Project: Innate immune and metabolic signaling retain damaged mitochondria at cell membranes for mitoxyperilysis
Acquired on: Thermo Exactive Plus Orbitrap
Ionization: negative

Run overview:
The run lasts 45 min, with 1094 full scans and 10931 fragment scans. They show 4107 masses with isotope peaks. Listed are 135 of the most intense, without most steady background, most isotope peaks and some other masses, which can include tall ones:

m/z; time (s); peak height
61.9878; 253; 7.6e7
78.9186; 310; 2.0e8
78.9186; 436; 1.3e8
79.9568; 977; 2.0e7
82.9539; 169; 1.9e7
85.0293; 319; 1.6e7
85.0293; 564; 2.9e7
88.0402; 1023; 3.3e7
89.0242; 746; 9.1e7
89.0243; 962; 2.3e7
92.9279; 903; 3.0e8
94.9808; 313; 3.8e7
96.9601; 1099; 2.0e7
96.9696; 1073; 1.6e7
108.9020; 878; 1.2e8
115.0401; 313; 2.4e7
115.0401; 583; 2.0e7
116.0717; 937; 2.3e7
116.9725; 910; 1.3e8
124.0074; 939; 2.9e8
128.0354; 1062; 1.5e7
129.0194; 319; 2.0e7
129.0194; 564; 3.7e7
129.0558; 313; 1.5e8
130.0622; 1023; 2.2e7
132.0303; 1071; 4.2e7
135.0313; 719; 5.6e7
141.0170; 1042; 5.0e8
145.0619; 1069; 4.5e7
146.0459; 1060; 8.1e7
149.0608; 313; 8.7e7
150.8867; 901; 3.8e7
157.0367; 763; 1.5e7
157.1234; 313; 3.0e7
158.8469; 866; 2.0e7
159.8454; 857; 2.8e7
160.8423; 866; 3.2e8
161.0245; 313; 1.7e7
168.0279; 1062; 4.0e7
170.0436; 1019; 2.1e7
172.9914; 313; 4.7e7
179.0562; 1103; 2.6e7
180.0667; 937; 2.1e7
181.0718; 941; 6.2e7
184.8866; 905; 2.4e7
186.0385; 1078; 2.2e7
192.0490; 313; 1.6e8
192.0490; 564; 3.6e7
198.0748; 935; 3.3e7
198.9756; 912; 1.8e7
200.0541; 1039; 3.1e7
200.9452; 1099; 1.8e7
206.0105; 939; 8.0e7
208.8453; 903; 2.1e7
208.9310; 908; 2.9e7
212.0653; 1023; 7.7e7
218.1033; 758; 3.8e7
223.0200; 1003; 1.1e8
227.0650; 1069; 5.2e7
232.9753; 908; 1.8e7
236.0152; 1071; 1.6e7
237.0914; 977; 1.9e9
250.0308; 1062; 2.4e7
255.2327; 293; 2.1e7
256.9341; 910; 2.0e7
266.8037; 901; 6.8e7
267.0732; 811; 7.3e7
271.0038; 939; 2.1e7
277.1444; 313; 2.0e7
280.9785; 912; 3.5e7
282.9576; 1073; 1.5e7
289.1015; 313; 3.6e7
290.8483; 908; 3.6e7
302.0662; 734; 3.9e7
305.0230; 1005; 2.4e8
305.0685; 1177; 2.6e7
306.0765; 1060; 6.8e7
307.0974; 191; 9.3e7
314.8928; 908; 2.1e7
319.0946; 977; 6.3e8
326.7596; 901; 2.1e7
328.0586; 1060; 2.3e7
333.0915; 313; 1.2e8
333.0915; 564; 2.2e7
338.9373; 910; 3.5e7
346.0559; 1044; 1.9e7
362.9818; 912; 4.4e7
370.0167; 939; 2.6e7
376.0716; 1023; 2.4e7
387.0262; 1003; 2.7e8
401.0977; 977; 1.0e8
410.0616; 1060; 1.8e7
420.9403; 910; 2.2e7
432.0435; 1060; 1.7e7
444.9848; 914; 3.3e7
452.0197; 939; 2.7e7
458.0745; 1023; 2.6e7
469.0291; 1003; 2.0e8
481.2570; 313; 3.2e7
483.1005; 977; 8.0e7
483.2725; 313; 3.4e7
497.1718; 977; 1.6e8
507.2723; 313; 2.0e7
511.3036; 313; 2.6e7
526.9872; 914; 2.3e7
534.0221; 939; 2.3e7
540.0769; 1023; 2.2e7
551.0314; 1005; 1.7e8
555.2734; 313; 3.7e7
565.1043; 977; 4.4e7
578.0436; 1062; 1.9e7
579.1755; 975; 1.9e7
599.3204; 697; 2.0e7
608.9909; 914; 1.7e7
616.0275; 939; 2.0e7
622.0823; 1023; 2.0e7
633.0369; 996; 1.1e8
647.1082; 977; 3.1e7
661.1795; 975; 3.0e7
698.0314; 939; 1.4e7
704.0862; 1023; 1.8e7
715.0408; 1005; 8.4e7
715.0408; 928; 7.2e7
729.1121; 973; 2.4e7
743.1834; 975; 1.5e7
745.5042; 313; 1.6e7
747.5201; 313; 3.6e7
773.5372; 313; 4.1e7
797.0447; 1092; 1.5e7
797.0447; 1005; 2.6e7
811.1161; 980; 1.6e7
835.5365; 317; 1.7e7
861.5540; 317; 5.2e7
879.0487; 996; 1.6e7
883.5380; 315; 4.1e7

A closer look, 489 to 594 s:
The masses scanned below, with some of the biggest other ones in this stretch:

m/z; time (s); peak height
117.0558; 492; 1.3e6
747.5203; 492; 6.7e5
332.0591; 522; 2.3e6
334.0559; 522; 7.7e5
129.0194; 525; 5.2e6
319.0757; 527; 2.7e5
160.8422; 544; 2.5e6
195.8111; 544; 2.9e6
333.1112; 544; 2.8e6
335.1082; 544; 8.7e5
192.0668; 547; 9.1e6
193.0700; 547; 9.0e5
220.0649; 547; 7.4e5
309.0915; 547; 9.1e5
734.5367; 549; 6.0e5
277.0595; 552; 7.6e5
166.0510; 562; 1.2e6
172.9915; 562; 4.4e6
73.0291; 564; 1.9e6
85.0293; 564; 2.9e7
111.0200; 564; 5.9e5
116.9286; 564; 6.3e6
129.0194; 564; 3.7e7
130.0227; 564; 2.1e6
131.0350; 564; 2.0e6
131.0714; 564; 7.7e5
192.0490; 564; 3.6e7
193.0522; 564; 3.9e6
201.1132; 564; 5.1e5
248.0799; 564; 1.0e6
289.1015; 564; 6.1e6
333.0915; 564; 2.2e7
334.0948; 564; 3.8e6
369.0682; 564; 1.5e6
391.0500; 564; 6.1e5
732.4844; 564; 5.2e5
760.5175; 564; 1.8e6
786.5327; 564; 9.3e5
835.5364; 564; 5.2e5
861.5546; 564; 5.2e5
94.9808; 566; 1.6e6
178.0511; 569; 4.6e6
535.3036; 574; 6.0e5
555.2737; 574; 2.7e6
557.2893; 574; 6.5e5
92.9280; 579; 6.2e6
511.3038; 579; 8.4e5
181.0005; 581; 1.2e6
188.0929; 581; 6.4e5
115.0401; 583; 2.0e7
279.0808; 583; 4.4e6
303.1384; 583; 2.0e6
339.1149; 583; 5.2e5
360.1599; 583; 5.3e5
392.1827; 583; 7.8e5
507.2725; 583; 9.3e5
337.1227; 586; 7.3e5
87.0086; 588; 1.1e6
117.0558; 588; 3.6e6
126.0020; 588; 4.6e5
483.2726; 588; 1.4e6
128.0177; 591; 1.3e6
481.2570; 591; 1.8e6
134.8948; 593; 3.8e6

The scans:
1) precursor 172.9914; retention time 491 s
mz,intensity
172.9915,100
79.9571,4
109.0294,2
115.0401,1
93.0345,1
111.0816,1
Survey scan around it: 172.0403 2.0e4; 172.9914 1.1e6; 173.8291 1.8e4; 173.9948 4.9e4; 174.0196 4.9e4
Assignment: Ion C6H5O4S-, likely [M-H]- of C6H6O4S; structure open. (p = 1.00). Likely class: Benzene and substituted derivatives.
Assigned peaks:
  m/z 93.0345 C6H5O- (loss of SO3)
  m/z 109.0294 C6H5O2- (loss of O2S)
  m/z 172.9915 C6H5O4S- precursor

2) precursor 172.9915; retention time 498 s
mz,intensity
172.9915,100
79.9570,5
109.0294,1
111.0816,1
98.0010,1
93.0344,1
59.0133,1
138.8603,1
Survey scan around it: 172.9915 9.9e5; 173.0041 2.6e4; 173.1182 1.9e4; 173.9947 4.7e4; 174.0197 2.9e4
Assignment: Ion C6H5O4S-, likely [M-H]- of C6H6O4S; structure open. (p = 0.99).
Assigned peaks:
  m/z 59.0133 C2H3O2-
  m/z 93.0344 C6H5O- (loss of SO3)
  m/z 98.0010 C4H2O3-•
  m/z 109.0294 C6H5O2- (loss of O2S)
  m/z 172.9915 C6H5O4S- precursor

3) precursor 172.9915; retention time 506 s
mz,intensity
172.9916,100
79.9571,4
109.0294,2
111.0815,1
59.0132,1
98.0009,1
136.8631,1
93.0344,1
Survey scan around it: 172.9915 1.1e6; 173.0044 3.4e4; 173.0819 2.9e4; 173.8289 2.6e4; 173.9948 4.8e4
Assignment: Ion C6H5O4S-, likely [M-H]- of C6H6O4S; structure open. (p = 0.99).
Assigned peaks:
  m/z 59.0132 C2H3O2-
  m/z 93.0344 C6H5O- (loss of SO3)
  m/z 98.0009 C4H2O3-•
  m/z 109.0294 C6H5O2- (loss of O2S)
  m/z 172.9916 C6H5O4S- precursor

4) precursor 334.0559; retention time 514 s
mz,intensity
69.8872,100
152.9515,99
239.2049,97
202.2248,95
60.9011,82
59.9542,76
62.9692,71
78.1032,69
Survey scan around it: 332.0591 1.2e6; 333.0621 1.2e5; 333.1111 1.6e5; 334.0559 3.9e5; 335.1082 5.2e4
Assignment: Likely inorganic or metal-containing ion. (p = 0.65)

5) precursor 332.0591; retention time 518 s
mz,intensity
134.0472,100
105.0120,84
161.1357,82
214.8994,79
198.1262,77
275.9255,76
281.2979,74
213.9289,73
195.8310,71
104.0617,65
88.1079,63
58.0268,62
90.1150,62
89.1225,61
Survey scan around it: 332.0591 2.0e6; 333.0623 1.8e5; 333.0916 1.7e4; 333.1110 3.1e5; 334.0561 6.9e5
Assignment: Tentatively 5'-methylthioadenosine, CSCC1OC(n2cnc3c(N)ncnc32)C(O)C1O or a related isomer (C11H15N5O3S, [M+Cl]-). Much of the strong signal is not assigned to this ion.

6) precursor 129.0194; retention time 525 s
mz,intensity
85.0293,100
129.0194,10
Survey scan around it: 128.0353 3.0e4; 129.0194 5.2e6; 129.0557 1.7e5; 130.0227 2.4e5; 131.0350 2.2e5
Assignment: Ion C5H5O4-, likely [M-H]- of C5H6O4; structure open. A better scan would help confirm this. (p = 0.92).
Chance of each structure for C5H6O4 [M-H]-:
  Monomethyl fumarate, COC(=O)C=CC(=O)O: 0.27
  Citraconic acid, CC(=CC(=O)O)C(=O)O: 0.08
  O=C1CCC(C(=O)O)O1: 0.03
  2-(4-oxooxetan-2-yl)acetic acid, O=C(O)CC1CC(=O)O1: 0.03
  other: 0.59
Assigned peaks:
  m/z 85.0293 C4H5O2- (loss of CO2)
  m/z 129.0194 C5H5O4- precursor

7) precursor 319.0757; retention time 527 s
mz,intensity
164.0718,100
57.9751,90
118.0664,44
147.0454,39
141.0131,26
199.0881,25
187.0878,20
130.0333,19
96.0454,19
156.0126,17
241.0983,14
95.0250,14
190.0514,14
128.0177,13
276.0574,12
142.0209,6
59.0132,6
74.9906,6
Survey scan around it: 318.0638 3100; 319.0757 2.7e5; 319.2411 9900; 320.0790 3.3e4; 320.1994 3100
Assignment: Ion C15H15N2O4S-, likely [M-H]- of C15H16N2O4S; structure open. (p = 0.99). Likely class: Carboxylic acids and derivatives.
Assigned peaks:
  m/z 57.9751 CNS-
  m/z 59.0132 C2H3O2-
  m/z 74.9906 C2H3OS-
  m/z 95.0250 C4H3N2O-
  m/z 96.0454 C5H6NO-
  m/z 118.0664 C8H8N-
  m/z 128.0177 C5H6NOS-
  m/z 130.0333 C5H8NOS-
  m/z 141.0131 C5H5N2OS-
  m/z 147.0454 C9H7O2-
  m/z 156.0126 C6H6NO2S-
  m/z 164.0718 C9H10NO2-
  m/z 187.0878 C11H11N2O-
  m/z 190.0514 C10H8NO3-
  m/z 199.0881 C12H11N2O-
  m/z 241.0983 C14H13N2O2- (loss of CH2O2S)
  m/z 276.0574 C13H12N2O3S-•

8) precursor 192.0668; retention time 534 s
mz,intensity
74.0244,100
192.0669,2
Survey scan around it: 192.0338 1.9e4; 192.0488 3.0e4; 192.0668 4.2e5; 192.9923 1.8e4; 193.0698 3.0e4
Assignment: Likely Phenylacetylglycine, O=C(O)CNC(=O)Cc1ccccc1 (C10H11NO3, [M-H]-). A better scan would help confirm this. (p = 0.73).
Chance of each structure for C10H11NO3 [M-H]-:
  Phenylacetylglycine, O=C(O)CNC(=O)Cc1ccccc1: 0.73
  other: 0.27
Assigned peaks:
  m/z 74.0244 C2H4NO2- glycinate
  m/z 192.0669 C10H10NO3- precursor

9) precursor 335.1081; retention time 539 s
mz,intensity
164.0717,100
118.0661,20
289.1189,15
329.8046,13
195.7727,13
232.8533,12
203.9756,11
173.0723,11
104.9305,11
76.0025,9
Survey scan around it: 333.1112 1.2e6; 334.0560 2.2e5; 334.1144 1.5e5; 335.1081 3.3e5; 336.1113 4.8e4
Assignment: Ion C16H19N2O4S-, likely [M+HCOO]- of C15H18N2O2S; structure open. Another ion of the same compound would help confirm this. (p = 0.80).
Assigned peaks:
  m/z 118.0661 C8H8N-
  m/z 164.0717 C9H10NO2-
  m/z 173.0723 C10H9N2O-
  m/z 289.1189 C15H17N2O4- (loss of CH2S)

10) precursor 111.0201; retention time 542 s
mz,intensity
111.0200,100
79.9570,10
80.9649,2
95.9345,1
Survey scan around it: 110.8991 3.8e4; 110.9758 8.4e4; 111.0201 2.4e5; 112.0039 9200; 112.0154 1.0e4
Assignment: Likely inorganic or metal-containing ion. A better scan would help confirm this. (p = 0.78)

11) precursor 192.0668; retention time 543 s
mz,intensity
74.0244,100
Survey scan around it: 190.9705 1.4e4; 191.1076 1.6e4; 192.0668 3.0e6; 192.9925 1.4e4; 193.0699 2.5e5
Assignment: Likely Phenylacetylglycine, O=C(O)CNC(=O)Cc1ccccc1 (C10H11NO3, [M-H]-). A better scan would help confirm this. (p = 0.73).
Chance of each structure for C10H11NO3 [M-H]-:
  Phenylacetylglycine, O=C(O)CNC(=O)Cc1ccccc1: 0.73
  other: 0.27
Assigned peaks:
  m/z 74.0244 C2H4NO2- glycinate

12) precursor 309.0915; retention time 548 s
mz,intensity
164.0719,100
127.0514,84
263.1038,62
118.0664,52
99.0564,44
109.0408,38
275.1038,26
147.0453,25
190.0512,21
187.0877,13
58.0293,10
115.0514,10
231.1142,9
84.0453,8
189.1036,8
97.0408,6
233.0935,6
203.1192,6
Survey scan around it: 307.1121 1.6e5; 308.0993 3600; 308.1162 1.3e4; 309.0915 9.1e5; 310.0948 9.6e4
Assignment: Ion C14H17N2O4S-, likely [M-H]- of C14H18N2O4S; structure open. (p = 0.99). Likely class: Carboxylic acids and derivatives.
Chance of each structure for C14H18N2O4S [M-H]-:
  CC(=O)NC(CS)C(=O)NC(Cc1ccccc1)C(=O)O (in silico): 0.15
  other: 0.85
Assigned peaks:
  m/z 58.0293 C2H4NO-
  m/z 84.0453 C4H6NO-
  m/z 97.0408 C4H5N2O-
  m/z 99.0564 C4H7N2O-
  m/z 109.0408 C5H5N2O-
  m/z 115.0514 C4H7N2O2-
  m/z 118.0664 C8H8N-
  m/z 127.0514 C5H7N2O2-
  m/z 147.0453 C9H7O2-
  m/z 164.0719 C9H10NO2-
  m/z 187.0877 C11H11N2O-
  m/z 189.1036 C11H13N2O-
  m/z 190.0512 C10H8NO3-
  m/z 203.1192 C12H15N2O-
  m/z 231.1142 C13H15N2O2- (loss of CH2O2S)
  m/z 233.0935 C12H13N2O3- (loss of C2H4OS)
  m/z 263.1038 C13H15N2O4- (loss of CH2S)
  m/z 275.1038 C14H15N2O4- (loss of H2S)

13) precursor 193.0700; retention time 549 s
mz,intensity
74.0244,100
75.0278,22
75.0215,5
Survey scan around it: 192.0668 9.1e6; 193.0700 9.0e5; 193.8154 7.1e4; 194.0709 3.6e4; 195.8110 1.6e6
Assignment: Likely Phenylacetylglycine, O=C(O)CNC(=O)Cc1ccccc1 (C10H11NO3, [M-H]-). The selected precursor is its M+1 isotope peak. (p = 0.73)

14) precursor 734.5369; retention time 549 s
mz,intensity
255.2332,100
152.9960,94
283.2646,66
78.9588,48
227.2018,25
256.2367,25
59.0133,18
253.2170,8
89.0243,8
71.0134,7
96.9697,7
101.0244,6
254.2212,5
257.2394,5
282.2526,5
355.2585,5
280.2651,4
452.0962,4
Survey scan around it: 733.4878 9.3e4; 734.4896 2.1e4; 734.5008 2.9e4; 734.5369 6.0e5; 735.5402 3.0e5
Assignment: Fragments with one fitting formula: 101.0244 C4H5O3-, 89.0243 C3H5O3-, 71.0134 C3H3O2-.

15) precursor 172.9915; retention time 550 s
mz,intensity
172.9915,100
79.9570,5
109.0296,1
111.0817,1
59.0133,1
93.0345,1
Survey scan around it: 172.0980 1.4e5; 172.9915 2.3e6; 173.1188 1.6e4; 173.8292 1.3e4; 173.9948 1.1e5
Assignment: Ion C6H5O4S-, likely [M-H]- of C6H6O4S; structure open. (p = 1.00). Likely class: Benzene and substituted derivatives.
Assigned peaks:
  m/z 59.0133 C2H3O2-
  m/z 93.0345 C6H5O- (loss of SO3)
  m/z 109.0296 C6H5O2- (loss of O2S)
  m/z 172.9915 C6H5O4S- precursor

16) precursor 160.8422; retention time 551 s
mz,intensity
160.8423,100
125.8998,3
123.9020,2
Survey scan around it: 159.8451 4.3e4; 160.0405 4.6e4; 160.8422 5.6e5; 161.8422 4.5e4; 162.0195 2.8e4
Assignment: Likely inorganic or metal-containing ion. A better scan would help confirm this. (p = 0.78)

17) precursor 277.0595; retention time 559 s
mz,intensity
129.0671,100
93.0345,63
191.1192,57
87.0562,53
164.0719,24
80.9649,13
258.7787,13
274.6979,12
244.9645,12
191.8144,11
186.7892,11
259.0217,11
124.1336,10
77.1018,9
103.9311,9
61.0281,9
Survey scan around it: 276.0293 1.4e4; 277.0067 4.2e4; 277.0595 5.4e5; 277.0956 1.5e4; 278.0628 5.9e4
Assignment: Likely Thymidine, Cc1cn(C2CC(O)C(CO)O2)c(=O)[nH]c1=O (C10H14N2O5, [M+Cl]-). A better scan would help confirm this. (p = 0.80).
Chance of each structure for C10H14N2O5 [M+Cl]-:
  Thymidine, Cc1cn(C2CC(O)C(CO)O2)c(=O)[nH]c1=O: 0.80
  other: 0.20
Assigned peaks:
  m/z 87.0562 C3H7N2O-
  m/z 93.0345 C6H5O-
  m/z 129.0671 C5H9N2O2-
  m/z 164.0719 C9H10NO2-

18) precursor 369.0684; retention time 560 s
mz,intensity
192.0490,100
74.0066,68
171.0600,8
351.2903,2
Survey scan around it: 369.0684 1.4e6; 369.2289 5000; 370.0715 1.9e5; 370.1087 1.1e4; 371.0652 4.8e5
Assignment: Penicillin G, CC1(C)SC2C(NC(=O)Cc3ccccc3)C(=O)N2C1C(=O)O or a close isomer (C16H18N2O4S, [M+Cl]-). (p = 0.93).
Assigned peaks:
  m/z 74.0066 C2H4NS-
  m/z 171.0600 C7H11N2OS-
  m/z 192.0490 C10H10NOS-

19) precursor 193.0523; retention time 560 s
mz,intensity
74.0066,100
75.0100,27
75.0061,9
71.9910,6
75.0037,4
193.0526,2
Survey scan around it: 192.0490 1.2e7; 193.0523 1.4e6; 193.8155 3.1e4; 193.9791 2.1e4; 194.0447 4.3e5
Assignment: Ion C10H10NOS-, likely [M-H]- of C10H11NOS; structure open. (p = 0.88) Likely class: Benzene and substituted derivatives. The selected precursor is its M+1 isotope peak.

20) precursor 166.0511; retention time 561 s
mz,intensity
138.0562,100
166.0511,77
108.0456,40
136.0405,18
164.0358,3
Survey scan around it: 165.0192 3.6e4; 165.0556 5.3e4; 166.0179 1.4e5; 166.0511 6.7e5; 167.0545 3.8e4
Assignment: Putatively Pyridoxal (C8H9NO3, [M-H]-): Cc1ncc(CO)c(C=O)c1O Stereochemistry is not determined.
Assigned peaks:
  m/z 108.0456 C6H6NO- (loss of C2H2O2)
  m/z 136.0405 C7H6NO2- (loss of CH2O)
  m/z 138.0562 C7H8NO2- (loss of CO)
  m/z 166.0511 C8H8NO3- precursor

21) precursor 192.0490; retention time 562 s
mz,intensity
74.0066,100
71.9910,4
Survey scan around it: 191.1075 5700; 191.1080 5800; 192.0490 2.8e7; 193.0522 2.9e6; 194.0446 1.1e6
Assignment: Ion C10H10NOS-, likely [M-H]- of C10H11NOS; structure open. (p = 0.97).
Chance of each structure for C10H11NOS [M-H]-:
  N-ethanethioyl-2-phenylacetamide, CC(=S)NC(=O)Cc1ccccc1: 0.20
  O=C(Cc1ccccc1)NC=CS (in silico): 0.10
  other: 0.70
Assigned peaks:
  m/z 71.9910 C2H2NS-
  m/z 74.0066 C2H4NS-

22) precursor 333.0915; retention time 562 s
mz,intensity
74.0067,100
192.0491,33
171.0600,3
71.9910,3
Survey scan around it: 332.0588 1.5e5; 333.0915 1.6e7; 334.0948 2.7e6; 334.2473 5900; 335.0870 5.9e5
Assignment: Appears at about the same time as scan 18, and the two masses fit one molecule, C16H18N2O4S, as [M+Cl]- there and [M-H]- here. Level 2: Penicillin G | C16H18N2O4S | [M-H]- | CC1(C)SC2C(NC(=O)Cc3ccccc3)C(=O)N2C1C(=O)O.
Assigned peaks:
  m/z 71.9910 C2H2NS-
  m/z 74.0067 C2H4NS-
  m/z 171.0600 C7H11N2OS-
  m/z 192.0491 C10H10NOS-

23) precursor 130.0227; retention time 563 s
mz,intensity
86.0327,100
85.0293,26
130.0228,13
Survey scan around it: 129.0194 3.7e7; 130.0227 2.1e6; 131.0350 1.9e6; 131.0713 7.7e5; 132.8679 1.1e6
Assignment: Ion formula C5H5O4-; adduct and structure open. The selected precursor is its M+1 isotope peak.

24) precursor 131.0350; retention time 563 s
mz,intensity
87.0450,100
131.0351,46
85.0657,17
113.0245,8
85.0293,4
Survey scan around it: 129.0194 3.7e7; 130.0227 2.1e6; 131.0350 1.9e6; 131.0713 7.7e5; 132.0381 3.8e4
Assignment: Ion formula C5H7O4-; adduct and structure open. (p = 1.00).
Assigned peaks:
  m/z 87.0450 C4H7O2- (loss of CO2)
  m/z 113.0245 C5H5O3- (loss of H2O)
  m/z 131.0351 C5H7O4- precursor

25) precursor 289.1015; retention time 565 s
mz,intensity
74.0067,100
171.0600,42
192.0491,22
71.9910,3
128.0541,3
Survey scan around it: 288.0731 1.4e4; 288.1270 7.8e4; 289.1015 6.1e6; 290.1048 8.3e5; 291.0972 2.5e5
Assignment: Ion C15H17N2O2S-, likely [M-H]- of C15H18N2O2S; structure open. (p = 0.99).
Chance of each structure for C15H18N2O2S [M-H]-:
  CC1(C)CN2C(=O)C(NC(=O)Cc3ccccc3)C2S1 (in silico): 0.20
  other: 0.80
Assigned peaks:
  m/z 74.0067 C2H4NS-
  m/z 171.0600 C7H11N2OS-
  m/z 192.0491 C10H10NOS- (loss of C5H7NO)

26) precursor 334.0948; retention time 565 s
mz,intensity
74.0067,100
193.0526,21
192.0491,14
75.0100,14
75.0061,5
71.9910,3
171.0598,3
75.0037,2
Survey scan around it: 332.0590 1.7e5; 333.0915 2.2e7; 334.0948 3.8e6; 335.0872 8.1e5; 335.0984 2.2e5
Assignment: [M-H]- of C16H18N2O4S; probably Penicillin G, CC1(C)SC2C(NC(=O)Cc3ccccc3)C(=O)N2C1C(=O)O or a near isomer. The selected precursor is its M+1 isotope peak. (p = 0.84)

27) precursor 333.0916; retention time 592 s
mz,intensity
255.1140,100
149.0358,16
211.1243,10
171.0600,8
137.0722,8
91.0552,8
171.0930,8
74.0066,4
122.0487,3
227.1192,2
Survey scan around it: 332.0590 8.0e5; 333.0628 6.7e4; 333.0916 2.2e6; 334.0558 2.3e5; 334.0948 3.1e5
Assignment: This mass peaks at the same time as that of scan 18, and together they fit one molecule, C16H18N2O4S, as [M+Cl]- there and [M-H]- here. So this ion is probably C16H17N2O4S-.
Chance of each structure for C16H18N2O4S [M-H]-:
  benzylpenicillenic acid, CC(C)(S)C(NC=C1N=C(Cc2ccccc2)OC1=O)C(=O)O: 0.35
  Penicillin G, CC1(C)SC2C(NC(=O)Cc3ccccc3)C(=O)N2C1C(=O)O: 0.19
  benzylpenillic acid, CC1(C)SC2C(C(=O)O)N=C(Cc3ccccc3)N2C1C(=O)O: 0.06
  CC1(C)SC(C2N=C(Cc3ccccc3)OC2=O)NC1C(=O)O: 0.04
  other: 0.36
Assigned peaks:
  m/z 91.0552 C7H7-
  m/z 137.0722 C7H9N2O-
  m/z 149.0358 C7H5N2O2-
  m/z 171.0600 C7H11N2OS-
  m/z 171.0930 C11H11N2-
  m/z 211.1243 C14H15N2-
  m/z 255.1140 C15H15N2O2- (loss of CH2O2S)

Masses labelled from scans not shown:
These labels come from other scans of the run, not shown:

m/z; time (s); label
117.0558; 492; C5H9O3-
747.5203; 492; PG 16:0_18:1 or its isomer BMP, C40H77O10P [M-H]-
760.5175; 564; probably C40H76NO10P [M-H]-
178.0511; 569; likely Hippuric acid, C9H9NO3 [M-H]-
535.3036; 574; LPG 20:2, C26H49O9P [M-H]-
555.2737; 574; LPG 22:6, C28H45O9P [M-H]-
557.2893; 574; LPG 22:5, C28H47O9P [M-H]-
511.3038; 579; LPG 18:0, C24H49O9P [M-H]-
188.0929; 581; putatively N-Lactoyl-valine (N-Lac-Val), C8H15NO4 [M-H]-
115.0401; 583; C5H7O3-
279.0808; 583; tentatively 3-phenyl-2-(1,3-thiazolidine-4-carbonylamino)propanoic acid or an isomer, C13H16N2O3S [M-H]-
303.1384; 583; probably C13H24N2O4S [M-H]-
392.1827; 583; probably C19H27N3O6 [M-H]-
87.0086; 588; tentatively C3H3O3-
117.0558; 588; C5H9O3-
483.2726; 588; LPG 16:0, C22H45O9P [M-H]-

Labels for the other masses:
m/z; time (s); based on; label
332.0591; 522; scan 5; tentatively 5'-methylthioadenosine or an isomer, C11H15N5O3S [M+Cl]- (the spectrum may be mixed)
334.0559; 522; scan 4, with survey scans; probably an isotope peak of 332.0591
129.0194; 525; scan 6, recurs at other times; probably C5H6O4 [M-H]- (perhaps background, or a peak's tail)
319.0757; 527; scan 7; probably C15H16N2O4S [M-H]-
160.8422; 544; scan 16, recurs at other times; probably an inorganic or metal-containing ion (perhaps background, or a peak's tail)
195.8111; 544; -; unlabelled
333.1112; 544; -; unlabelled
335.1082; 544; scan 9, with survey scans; probably an isotope peak of 333.1112, and not the ion that its scan alone suggests
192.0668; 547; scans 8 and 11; likely Phenylacetylglycine, C10H11NO3 [M-H]-
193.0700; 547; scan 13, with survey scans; probably an isotope peak of 192.0668
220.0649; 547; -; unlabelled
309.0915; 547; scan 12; probably C14H18N2O4S [M-H]-
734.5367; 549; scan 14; unlabelled
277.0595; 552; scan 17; likely Thymidine, C10H14N2O5 [M+Cl]-
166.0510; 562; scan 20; putatively Pyridoxal, C8H9NO3 [M-H]-
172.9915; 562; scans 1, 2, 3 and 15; probably C6H6O4S [M-H]-
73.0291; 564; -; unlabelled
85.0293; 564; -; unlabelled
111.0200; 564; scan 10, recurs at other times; probably an inorganic or metal-containing ion (perhaps background, or a peak's tail)
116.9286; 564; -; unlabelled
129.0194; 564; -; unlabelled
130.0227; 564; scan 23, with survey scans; probably an isotope peak of 129.0194
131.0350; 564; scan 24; C5H7O4-
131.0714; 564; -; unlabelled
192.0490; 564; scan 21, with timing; C10H10NOS-, probably an in-source fragment of the molecule that gives 333.0915 (putatively Penicillin G)
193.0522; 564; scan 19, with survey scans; probably an isotope peak of 192.0490
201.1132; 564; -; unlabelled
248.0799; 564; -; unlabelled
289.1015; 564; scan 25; probably C15H18N2O2S [M-H]-
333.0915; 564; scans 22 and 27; putatively Penicillin G, C16H18N2O4S [M-H]-
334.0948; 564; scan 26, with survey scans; probably an isotope peak of 333.0915
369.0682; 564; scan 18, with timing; probably [M+Cl]- of the molecule that gives 333.0915 (putatively Penicillin G)
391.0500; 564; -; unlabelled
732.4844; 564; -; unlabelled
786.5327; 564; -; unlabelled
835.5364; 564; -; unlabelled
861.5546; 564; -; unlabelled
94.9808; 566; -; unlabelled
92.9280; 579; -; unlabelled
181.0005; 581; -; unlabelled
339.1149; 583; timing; probably [M+Cl]- of the molecule that gives 303.1384 (C13H24N2O4S)
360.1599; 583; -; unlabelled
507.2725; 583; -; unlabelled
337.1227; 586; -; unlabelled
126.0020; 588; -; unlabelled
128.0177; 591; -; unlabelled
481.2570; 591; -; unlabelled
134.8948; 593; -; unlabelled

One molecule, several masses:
- At 564 s, 3 masses probably come from one molecule, putatively Penicillin G (C16H18N2O4S): 333.0915 [M-H]-, 369.0682 [M+Cl]- and 192.0490 fragment.
- At 583 s, 2 masses probably come from one molecule, C13H24N2O4S: 303.1384 [M-H]- and 339.1149 [M+Cl]-.